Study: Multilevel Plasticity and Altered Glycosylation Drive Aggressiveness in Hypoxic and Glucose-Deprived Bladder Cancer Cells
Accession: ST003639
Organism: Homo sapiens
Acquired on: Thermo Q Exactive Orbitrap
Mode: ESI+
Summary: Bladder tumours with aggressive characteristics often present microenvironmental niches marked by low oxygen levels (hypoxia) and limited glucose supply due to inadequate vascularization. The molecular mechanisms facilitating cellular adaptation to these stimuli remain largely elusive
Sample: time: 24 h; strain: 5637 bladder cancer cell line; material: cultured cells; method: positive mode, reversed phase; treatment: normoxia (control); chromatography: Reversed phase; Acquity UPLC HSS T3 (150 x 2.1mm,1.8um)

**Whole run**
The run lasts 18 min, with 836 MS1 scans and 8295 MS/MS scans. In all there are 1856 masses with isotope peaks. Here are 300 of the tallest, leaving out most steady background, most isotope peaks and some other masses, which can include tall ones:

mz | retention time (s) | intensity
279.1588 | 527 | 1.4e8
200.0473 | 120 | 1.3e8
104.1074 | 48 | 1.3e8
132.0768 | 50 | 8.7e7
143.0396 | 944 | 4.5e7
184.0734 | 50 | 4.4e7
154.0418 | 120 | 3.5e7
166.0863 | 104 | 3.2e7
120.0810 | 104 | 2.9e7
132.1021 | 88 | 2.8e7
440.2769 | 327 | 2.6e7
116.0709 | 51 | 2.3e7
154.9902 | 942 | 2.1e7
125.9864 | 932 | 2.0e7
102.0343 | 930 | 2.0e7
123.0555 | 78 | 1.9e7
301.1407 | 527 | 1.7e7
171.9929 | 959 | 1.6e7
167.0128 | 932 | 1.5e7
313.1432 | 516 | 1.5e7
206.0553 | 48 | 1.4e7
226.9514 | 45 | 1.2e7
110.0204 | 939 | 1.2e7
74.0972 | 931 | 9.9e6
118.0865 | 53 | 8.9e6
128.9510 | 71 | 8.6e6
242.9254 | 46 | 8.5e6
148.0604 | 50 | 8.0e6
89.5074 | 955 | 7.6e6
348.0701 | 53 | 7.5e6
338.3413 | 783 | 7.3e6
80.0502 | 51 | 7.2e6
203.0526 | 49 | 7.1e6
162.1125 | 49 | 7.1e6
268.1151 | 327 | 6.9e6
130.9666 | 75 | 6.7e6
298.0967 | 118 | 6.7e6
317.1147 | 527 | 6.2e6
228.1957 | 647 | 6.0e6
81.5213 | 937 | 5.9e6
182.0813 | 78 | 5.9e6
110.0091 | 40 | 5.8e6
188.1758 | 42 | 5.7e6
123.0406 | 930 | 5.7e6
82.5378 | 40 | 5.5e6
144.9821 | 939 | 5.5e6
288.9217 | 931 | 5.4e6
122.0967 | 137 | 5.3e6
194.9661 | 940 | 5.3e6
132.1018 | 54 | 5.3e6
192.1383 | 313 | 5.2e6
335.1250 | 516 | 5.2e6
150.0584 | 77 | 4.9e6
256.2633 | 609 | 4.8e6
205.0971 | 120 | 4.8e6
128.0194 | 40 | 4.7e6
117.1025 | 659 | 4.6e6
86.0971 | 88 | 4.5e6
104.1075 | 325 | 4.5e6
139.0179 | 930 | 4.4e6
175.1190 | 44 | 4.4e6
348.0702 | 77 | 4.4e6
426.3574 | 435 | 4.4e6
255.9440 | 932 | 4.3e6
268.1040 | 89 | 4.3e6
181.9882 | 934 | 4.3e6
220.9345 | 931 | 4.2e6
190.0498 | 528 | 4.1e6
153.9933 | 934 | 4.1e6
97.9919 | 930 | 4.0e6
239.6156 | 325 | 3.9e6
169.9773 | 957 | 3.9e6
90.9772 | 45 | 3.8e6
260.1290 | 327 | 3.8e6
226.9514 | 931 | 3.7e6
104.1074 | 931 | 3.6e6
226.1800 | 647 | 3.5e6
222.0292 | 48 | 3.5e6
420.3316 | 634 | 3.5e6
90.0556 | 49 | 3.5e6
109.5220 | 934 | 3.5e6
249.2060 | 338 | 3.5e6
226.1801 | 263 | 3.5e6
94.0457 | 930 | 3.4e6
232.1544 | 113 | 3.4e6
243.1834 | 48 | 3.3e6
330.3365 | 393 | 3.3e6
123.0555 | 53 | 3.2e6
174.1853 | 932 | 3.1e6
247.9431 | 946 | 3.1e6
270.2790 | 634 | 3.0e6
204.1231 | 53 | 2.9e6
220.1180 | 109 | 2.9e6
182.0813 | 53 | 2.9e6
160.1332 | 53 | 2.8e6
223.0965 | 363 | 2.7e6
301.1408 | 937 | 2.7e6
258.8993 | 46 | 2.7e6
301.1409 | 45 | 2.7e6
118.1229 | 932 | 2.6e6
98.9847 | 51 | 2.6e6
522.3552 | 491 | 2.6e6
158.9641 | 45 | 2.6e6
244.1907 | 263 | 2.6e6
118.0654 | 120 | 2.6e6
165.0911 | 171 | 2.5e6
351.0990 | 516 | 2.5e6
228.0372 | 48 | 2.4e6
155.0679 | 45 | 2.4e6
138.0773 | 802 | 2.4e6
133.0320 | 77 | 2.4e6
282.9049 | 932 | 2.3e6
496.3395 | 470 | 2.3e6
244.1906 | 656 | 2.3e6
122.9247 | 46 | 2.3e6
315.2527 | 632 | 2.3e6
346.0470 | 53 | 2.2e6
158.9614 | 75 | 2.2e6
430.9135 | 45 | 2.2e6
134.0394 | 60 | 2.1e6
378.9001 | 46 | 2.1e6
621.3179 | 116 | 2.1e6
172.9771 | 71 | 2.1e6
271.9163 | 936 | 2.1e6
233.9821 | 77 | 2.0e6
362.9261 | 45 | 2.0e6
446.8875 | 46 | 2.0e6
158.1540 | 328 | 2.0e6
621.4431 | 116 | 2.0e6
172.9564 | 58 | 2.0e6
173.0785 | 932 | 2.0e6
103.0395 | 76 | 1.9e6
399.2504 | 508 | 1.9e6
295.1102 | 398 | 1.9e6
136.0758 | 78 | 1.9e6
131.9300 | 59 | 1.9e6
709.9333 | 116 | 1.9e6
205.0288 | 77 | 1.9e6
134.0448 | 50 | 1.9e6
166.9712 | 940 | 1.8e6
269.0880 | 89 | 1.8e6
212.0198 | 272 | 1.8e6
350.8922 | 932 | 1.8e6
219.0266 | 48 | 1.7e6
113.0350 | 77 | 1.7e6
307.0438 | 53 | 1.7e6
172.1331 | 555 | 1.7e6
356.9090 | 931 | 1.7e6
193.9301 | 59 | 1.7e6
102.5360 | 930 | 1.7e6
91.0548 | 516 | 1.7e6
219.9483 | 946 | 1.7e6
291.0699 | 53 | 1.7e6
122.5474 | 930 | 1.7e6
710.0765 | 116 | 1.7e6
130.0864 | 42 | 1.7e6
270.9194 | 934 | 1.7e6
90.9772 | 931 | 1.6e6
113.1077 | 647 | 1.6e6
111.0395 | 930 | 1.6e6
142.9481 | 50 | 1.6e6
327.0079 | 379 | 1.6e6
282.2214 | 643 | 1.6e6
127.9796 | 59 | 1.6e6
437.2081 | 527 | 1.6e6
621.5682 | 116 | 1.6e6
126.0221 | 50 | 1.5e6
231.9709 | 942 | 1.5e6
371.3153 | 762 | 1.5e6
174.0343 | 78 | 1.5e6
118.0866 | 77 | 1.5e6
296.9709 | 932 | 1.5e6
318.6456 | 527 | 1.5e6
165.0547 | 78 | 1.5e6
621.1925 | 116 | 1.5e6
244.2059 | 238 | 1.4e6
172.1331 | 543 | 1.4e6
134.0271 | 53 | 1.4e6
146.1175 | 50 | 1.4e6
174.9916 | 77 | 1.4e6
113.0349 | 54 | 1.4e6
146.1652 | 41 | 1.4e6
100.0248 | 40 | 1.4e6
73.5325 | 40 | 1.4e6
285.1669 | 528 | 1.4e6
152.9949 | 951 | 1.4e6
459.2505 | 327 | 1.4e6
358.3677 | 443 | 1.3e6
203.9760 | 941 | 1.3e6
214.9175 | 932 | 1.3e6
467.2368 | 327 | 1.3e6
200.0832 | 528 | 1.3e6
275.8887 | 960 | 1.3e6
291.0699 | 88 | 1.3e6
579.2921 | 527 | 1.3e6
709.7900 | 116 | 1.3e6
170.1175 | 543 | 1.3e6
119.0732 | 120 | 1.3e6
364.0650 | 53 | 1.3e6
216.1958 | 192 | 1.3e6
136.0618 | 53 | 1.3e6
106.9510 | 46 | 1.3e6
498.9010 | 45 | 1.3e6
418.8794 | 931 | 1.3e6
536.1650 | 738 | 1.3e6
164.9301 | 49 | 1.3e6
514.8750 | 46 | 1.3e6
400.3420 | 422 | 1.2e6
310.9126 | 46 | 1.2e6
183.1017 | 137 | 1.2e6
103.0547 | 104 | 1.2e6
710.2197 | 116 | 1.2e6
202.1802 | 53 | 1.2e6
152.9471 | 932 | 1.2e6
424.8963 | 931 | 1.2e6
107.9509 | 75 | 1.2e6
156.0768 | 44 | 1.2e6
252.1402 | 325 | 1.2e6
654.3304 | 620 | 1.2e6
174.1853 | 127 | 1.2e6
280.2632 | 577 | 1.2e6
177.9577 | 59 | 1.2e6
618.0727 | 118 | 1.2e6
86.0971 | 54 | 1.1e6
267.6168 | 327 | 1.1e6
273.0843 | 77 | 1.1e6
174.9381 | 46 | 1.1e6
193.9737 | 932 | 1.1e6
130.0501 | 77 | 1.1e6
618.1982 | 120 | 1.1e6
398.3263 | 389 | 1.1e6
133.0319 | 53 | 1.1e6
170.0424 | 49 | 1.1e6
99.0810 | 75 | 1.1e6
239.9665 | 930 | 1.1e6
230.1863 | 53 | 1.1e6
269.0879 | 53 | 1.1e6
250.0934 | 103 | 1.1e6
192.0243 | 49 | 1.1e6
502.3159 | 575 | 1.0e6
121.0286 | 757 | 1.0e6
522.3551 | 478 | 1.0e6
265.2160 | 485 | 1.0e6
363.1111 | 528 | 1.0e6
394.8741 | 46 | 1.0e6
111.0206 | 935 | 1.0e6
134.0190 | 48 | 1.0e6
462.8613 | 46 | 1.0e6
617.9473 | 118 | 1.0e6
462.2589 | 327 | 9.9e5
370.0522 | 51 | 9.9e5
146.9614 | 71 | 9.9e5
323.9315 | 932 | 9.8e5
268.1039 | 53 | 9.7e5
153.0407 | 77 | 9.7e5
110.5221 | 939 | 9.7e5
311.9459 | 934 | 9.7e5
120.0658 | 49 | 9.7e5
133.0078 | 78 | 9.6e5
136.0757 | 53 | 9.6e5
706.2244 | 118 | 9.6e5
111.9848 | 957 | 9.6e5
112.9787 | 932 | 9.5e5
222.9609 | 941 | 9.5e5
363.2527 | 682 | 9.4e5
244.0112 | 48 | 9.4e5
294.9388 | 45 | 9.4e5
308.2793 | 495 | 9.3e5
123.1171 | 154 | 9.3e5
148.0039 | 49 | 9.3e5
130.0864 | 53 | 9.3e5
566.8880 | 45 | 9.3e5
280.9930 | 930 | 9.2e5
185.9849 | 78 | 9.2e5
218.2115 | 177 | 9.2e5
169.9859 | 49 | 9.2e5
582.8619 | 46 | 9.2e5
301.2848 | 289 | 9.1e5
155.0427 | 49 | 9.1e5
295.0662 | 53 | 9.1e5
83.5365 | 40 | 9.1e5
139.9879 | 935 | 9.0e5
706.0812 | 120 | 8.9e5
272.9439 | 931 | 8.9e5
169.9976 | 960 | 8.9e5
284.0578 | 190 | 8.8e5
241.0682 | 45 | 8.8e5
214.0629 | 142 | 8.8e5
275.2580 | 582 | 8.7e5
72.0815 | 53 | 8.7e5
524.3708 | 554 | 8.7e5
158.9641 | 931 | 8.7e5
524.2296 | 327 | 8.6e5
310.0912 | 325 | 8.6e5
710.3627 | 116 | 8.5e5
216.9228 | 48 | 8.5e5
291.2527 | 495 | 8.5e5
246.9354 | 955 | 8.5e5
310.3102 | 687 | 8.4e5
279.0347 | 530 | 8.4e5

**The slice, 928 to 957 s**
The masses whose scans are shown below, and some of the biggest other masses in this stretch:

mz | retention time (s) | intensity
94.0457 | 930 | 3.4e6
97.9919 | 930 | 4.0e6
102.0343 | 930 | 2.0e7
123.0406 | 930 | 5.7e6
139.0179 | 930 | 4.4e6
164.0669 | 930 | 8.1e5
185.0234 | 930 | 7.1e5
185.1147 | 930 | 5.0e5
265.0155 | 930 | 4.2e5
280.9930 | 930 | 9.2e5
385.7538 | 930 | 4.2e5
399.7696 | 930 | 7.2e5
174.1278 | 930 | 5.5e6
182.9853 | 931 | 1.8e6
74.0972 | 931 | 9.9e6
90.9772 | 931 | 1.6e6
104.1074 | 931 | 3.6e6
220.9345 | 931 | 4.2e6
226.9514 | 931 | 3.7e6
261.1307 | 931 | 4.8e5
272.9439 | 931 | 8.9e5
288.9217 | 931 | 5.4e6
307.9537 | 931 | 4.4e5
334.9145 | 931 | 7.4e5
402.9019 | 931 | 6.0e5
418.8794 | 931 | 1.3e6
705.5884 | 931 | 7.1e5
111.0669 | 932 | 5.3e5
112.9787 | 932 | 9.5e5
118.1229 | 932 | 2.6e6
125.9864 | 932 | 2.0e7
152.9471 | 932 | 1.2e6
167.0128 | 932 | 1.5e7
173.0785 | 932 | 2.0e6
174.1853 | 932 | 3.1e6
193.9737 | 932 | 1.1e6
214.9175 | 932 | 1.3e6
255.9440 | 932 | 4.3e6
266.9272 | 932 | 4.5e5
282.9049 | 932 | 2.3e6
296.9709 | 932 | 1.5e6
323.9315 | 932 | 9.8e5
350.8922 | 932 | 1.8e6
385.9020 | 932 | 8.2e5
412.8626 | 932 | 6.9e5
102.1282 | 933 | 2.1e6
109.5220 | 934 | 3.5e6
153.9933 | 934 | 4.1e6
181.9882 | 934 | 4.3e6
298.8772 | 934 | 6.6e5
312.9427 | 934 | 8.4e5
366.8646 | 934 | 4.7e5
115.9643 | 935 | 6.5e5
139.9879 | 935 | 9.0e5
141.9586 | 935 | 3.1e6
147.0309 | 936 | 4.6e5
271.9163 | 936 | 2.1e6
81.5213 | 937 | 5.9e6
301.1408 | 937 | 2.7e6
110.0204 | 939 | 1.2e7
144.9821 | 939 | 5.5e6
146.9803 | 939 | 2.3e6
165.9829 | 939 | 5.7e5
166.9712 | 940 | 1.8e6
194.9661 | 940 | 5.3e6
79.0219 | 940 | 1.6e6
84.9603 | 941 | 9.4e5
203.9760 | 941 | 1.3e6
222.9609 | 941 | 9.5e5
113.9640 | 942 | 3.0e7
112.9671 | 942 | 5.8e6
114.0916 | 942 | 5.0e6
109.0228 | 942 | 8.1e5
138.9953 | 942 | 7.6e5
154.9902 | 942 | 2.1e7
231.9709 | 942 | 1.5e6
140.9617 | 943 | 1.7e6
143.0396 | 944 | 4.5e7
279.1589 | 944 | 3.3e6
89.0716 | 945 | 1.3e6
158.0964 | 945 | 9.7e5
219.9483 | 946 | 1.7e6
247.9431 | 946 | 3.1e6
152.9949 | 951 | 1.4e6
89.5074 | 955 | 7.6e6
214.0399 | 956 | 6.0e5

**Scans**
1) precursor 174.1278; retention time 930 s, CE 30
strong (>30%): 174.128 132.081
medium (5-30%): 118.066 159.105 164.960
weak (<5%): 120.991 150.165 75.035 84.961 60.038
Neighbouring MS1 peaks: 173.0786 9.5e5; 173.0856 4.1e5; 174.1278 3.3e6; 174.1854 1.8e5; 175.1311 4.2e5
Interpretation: [M+H]+ of C12H15N; best candidate, uncertain: 2,2,4-Trimethyl-1,2-dihydroquinoline, CC1=CC(C)(C)Nc2ccccc21.
Peak formulas, by exact mass:
118.066 C8H8N+
132.081 C9H10N+
159.105 C11H13N+•
174.128 C12H16N+ (precursor)
Structure candidates for C12H15N [M+H]+, most likely first:
2,2,4-Trimethyl-1,2-dihydroquinoline, CC1=CC(C)(C)Nc2ccccc21 (64%)
something else (36%)

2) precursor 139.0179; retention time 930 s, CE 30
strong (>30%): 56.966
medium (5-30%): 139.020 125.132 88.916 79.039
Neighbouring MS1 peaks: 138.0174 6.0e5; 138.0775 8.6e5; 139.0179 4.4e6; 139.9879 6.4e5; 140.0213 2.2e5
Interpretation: Reads as inorganic or metal-containing ion.

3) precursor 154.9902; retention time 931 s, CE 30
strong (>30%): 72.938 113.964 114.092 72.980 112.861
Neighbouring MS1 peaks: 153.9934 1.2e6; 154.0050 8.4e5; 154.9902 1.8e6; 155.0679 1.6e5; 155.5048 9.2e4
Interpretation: Reads as inorganic or metal-containing ion.

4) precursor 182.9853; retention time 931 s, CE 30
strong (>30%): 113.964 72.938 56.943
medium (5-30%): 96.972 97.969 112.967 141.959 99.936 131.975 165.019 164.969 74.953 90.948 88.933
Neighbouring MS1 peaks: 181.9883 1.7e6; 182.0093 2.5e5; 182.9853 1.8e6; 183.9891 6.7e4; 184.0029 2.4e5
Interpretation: Reads as inorganic or metal-containing ion.

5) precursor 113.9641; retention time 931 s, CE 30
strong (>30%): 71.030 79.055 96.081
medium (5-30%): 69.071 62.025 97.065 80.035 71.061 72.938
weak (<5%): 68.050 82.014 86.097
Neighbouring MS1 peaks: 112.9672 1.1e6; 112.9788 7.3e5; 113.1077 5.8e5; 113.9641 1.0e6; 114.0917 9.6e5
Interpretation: Not annotated. The spectrum may be mixed.

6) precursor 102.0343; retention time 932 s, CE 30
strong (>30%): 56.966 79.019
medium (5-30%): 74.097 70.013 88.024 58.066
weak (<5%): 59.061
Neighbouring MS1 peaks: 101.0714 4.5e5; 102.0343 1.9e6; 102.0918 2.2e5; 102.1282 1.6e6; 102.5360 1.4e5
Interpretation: No confident match or formula. The spectrum may be mixed.

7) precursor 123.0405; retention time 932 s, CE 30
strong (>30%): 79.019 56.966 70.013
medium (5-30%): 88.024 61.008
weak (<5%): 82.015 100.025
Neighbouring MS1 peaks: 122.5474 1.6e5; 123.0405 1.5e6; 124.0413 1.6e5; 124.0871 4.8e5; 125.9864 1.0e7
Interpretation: Likely magnesium adduct ion: MgC4H7N2O+.

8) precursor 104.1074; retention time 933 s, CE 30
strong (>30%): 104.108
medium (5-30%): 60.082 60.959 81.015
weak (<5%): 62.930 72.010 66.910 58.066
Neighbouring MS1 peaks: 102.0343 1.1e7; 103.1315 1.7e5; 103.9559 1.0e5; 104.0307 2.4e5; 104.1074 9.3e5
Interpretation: Likely Choline, C[N+](C)(C)CCO (C5H14NO, [M]+). Likely class: Organonitrogen compounds. This scan alone may not settle the call.
Peak formulas, by exact mass:
60.082 C3H10N+ protonated trimethylamine
104.108 C5H14NO+ (precursor)
Structure candidates for C5H14NO [M]+, most likely first:
Choline, C[N+](C)(C)CCO (73%)
something else (27%)

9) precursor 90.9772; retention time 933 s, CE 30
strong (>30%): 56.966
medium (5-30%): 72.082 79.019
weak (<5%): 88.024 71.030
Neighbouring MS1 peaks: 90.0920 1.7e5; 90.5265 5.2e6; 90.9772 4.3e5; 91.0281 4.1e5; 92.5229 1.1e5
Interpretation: Unknown. The spectrum may be mixed.

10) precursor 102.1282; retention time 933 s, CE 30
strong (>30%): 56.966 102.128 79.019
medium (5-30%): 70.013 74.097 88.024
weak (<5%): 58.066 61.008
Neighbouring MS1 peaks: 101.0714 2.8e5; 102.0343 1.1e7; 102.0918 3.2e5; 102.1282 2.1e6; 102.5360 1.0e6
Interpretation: Best ion formula, uncertain: C6H16N+. This scan alone may not settle the call. Much of the strong signal is not assigned to this ion. The spectrum may be mixed.

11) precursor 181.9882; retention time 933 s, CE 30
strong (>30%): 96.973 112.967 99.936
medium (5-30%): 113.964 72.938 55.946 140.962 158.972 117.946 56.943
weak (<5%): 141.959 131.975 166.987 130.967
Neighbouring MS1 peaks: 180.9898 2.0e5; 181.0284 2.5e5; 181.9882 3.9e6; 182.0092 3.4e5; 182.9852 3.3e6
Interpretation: Reads as inorganic or metal-containing ion.

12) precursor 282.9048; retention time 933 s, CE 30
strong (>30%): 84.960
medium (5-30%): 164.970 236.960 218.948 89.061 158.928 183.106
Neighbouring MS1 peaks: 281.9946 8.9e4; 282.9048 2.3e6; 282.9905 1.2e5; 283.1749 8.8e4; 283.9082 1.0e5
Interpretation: Reads as inorganic or metal-containing ion.

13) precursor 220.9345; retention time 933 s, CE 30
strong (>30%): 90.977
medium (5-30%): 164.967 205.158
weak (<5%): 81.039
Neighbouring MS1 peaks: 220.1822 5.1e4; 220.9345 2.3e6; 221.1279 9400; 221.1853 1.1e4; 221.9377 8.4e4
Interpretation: Reads as inorganic or metal-containing ion.

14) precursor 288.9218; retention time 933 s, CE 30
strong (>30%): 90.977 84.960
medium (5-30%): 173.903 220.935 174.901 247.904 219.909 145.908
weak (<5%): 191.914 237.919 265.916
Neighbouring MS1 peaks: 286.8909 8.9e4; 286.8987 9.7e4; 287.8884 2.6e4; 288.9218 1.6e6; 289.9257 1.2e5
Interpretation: Reads as inorganic or metal-containing ion.

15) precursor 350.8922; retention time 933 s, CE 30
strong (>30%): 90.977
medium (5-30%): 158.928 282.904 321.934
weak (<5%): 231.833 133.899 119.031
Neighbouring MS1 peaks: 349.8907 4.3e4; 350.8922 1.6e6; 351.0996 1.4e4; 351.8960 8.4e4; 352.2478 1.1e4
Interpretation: Reads as inorganic or metal-containing ion.

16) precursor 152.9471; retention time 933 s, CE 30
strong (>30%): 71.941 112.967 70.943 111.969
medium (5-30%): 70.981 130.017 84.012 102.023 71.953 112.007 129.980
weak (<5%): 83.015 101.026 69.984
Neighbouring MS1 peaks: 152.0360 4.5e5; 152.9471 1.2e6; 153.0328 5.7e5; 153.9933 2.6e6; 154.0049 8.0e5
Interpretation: Reads as inorganic or metal-containing ion.

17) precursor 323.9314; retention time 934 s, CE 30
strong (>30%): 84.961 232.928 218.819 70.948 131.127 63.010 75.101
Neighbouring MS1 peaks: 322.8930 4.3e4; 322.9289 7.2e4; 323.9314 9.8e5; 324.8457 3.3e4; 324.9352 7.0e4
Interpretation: Reads as inorganic or metal-containing ion.

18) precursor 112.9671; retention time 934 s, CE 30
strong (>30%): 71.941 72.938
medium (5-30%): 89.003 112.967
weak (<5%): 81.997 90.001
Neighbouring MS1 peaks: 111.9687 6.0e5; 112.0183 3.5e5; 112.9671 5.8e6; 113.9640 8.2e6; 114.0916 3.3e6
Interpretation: Reads as inorganic or metal-containing ion.

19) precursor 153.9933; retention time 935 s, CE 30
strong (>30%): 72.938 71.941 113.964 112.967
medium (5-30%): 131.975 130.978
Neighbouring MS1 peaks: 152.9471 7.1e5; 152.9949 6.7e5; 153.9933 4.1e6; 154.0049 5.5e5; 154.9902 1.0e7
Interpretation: Reads as inorganic or metal-containing ion.

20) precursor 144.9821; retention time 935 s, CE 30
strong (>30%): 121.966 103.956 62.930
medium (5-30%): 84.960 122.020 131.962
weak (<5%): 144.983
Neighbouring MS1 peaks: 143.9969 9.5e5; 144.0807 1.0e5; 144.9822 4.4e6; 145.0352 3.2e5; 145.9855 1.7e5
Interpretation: Reads as inorganic or metal-containing ion.

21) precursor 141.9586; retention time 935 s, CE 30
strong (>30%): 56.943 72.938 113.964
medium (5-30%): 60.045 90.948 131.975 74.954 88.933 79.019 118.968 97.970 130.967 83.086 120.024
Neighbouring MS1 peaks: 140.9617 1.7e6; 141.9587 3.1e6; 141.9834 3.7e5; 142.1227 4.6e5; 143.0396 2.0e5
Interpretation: Reads as inorganic or metal-containing ion.

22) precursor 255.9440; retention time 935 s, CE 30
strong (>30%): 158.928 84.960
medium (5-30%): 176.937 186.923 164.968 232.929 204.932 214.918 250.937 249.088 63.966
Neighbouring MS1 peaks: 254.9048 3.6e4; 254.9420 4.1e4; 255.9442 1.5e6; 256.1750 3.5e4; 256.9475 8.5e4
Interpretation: Reads as inorganic or metal-containing ion.

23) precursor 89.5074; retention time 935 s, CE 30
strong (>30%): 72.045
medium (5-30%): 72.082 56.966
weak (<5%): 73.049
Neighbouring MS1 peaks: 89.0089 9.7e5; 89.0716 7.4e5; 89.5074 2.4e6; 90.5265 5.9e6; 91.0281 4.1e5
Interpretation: No annotation.

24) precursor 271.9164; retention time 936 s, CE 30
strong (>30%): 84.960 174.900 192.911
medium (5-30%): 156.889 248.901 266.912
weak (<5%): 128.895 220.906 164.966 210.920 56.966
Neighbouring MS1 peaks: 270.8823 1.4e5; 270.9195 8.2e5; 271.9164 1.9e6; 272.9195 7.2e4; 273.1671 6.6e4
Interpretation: Reads as inorganic or metal-containing ion.

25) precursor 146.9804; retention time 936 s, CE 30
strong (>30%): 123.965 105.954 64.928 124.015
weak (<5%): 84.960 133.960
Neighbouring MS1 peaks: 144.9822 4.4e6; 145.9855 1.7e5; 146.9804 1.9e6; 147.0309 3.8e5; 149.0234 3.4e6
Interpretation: Reads as inorganic or metal-containing ion.

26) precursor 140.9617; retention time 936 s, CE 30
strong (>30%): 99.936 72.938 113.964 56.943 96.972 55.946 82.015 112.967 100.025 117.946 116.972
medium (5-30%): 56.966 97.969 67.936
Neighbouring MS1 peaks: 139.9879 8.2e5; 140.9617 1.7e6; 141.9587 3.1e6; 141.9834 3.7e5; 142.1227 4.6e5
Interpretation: Reads as inorganic or metal-containing ion.

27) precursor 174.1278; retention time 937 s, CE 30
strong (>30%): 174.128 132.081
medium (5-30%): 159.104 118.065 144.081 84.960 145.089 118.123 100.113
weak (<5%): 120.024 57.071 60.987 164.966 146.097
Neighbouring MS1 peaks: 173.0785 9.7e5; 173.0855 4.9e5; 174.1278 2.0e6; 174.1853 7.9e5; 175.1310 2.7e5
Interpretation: Likely 2,2,4-Trimethyl-1,2-dihydroquinoline, CC1=CC(C)(C)Nc2ccccc21 (C12H15N, [M+H]+).
Peak formulas, by exact mass:
57.071 C4H9+
118.065 C8H8N+
132.081 C9H10N+
144.081 C10H10N+
145.089 C10H11N+•
146.097 C10H12N+
159.104 C11H13N+•
174.128 C12H16N+ (precursor)
Structure candidates for C12H15N [M+H]+, most likely first:
2,2,4-Trimethyl-1,2-dihydroquinoline, CC1=CC(C)(C)Nc2ccccc21 (84%)
something else (16%)

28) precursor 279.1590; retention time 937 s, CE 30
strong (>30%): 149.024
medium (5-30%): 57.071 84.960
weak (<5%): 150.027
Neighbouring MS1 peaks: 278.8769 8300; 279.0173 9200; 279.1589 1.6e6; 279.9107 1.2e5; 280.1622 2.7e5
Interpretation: C16H23O4+; most likely C16H22O4 as [M+H]+. No structure assigned. Likely class: Benzene and substituted derivatives.
Peak formulas, by exact mass:
57.071 C4H9+
149.024 C8H5O3+

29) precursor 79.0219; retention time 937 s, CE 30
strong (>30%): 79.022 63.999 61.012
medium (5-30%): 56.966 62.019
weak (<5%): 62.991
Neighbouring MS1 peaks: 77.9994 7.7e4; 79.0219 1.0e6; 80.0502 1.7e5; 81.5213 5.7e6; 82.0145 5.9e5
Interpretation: Best ion formula, uncertain: C2H7OS+.
Peak formulas, by exact mass:
61.012 C2H5S+
62.991 CH3OS+
79.022 C2H7OS+ (precursor)
Structure candidates for C2H6OS [M+H]+, most likely first:
Dimethyl sulfoxide, C[S+](C)[O-] (41%)
2-Mercaptoethanol, OCCS (4%)
something else (55%)

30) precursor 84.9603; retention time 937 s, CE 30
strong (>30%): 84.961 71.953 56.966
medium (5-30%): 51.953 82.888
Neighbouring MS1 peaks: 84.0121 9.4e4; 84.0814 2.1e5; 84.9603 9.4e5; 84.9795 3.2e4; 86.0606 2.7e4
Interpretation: Reads as inorganic or metal-containing ion. This scan alone may not settle the call.

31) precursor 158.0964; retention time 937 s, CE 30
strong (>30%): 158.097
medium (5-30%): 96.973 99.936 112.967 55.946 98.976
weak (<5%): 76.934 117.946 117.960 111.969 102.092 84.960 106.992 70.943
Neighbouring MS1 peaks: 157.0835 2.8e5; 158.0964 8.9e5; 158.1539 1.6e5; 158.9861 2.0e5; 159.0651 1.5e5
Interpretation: Best ion formula, uncertain: C11H12N+. Possibly formed in the source.

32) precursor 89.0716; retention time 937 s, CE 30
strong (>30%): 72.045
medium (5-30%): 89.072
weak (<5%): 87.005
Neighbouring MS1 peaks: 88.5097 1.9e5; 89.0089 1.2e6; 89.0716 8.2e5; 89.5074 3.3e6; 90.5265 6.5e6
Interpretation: C3H9N2O+; most likely C3H8N2O as [M+H]+. No structure assigned. The spectrum may be mixed.
Peak formulas, by exact mass:
72.045 C3H6NO+
89.072 C3H9N2O+ (precursor)
Structure candidates for C3H8N2O [M+H]+, most likely first:
1,1-Dimethylurea, CN(C)C(N)=O (7%)
beta-alaninamide, NCCC(N)=O (7%)
something else (86%)

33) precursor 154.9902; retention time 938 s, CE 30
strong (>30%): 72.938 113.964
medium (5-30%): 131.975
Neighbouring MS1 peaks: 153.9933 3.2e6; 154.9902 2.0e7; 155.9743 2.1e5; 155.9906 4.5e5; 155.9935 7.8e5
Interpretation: Reads as inorganic or metal-containing ion.

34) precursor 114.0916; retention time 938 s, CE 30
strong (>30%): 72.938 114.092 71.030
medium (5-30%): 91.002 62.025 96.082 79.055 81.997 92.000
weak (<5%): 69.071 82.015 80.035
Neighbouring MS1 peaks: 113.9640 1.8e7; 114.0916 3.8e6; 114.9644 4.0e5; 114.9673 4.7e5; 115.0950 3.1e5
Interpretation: The ion is C6H12NO+. This scan alone may not settle the call. Much of the strong signal is not assigned to this ion. The spectrum may be mixed.

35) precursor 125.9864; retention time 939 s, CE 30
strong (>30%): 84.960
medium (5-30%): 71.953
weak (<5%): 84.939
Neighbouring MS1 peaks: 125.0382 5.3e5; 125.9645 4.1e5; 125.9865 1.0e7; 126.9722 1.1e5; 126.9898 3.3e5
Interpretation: Reads as inorganic or metal-containing ion.

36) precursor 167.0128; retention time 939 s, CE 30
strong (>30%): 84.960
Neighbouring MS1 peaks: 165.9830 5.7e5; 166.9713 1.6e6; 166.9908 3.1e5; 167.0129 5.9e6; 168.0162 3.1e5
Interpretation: Reads as inorganic or metal-containing ion.

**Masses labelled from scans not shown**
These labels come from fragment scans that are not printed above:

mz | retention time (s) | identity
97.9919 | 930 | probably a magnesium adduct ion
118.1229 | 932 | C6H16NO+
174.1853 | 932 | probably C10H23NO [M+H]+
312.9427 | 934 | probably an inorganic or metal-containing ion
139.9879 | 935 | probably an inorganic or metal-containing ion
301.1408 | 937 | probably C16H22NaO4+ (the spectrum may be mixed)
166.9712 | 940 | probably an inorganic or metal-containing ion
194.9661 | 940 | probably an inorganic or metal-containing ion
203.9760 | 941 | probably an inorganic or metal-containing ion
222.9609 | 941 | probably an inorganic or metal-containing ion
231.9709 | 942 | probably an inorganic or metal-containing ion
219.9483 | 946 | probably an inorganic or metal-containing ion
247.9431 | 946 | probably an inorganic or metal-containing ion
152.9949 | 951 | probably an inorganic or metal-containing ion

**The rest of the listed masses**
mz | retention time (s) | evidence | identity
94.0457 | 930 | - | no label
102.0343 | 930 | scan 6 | no label
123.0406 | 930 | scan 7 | probably a magnesium adduct ion
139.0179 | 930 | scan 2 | probably an inorganic or metal-containing ion
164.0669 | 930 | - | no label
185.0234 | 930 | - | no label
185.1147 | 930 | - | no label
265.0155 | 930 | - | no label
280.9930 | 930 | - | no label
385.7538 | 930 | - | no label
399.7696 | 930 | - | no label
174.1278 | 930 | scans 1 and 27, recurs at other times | likely 2,2,4-Trimethyl-1,2-dihydroquinoline, C12H15N [M+H]+, usually a lab contaminant (perhaps background, or a peak's tail)
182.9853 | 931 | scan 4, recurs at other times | probably an inorganic or metal-containing ion (perhaps background, or a peak's tail)
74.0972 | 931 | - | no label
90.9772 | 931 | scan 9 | no label
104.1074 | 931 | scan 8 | likely Choline, C5H14NO [M]+
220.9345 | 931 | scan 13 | probably an inorganic or metal-containing ion
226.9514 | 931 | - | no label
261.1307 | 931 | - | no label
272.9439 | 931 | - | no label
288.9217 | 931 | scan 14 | probably an inorganic or metal-containing ion
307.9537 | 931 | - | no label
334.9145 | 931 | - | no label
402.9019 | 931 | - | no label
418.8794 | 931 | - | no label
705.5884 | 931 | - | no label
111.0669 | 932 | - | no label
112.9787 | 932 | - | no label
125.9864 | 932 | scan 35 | probably an inorganic or metal-containing ion
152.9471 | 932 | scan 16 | probably an inorganic or metal-containing ion
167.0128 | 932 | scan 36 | probably an inorganic or metal-containing ion
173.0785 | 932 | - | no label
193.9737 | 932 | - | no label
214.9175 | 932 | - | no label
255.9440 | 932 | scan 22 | probably an inorganic or metal-containing ion
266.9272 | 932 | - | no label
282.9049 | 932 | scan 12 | probably an inorganic or metal-containing ion
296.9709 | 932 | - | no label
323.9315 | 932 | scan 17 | probably an inorganic or metal-containing ion
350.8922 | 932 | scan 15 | probably an inorganic or metal-containing ion
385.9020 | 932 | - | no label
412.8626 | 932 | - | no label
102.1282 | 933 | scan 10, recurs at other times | tentatively C6H16N+ (the spectrum may be mixed) (perhaps background, or a peak's tail)
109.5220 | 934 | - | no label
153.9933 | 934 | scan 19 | probably an inorganic or metal-containing ion
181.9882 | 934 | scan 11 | probably an inorganic or metal-containing ion
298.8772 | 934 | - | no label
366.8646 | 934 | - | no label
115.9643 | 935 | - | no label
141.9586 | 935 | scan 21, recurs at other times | probably an inorganic or metal-containing ion (perhaps background, or a peak's tail)
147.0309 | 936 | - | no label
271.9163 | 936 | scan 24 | probably an inorganic or metal-containing ion
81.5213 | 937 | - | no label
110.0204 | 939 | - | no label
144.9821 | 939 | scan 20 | probably an inorganic or metal-containing ion
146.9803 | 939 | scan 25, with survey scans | probably an isotope peak of 144.9821
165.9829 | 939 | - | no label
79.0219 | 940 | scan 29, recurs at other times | tentatively C2H7OS+ (perhaps background, or a peak's tail)
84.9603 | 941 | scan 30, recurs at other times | probably an inorganic or metal-containing ion (perhaps background, or a peak's tail)
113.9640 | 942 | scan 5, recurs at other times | no label (perhaps background, or a peak's tail)
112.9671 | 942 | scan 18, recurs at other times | probably an inorganic or metal-containing ion (perhaps background, or a peak's tail)
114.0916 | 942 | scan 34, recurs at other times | probably C6H12NO+ (the spectrum may be mixed) (perhaps background, or a peak's tail)
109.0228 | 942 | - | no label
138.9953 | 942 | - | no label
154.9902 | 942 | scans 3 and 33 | probably an inorganic or metal-containing ion
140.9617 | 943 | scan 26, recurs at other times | probably an inorganic or metal-containing ion (perhaps background, or a peak's tail)
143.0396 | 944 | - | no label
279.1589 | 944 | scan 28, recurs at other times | probably C16H22O4 [M+H]+ (perhaps background, or a peak's tail)
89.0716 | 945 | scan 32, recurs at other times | probably C3H8N2O [M+H]+ (the spectrum may be mixed) (perhaps background, or a peak's tail)
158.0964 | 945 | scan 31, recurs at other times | tentatively C11H12N+ (perhaps background, or a peak's tail)
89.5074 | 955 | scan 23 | no label
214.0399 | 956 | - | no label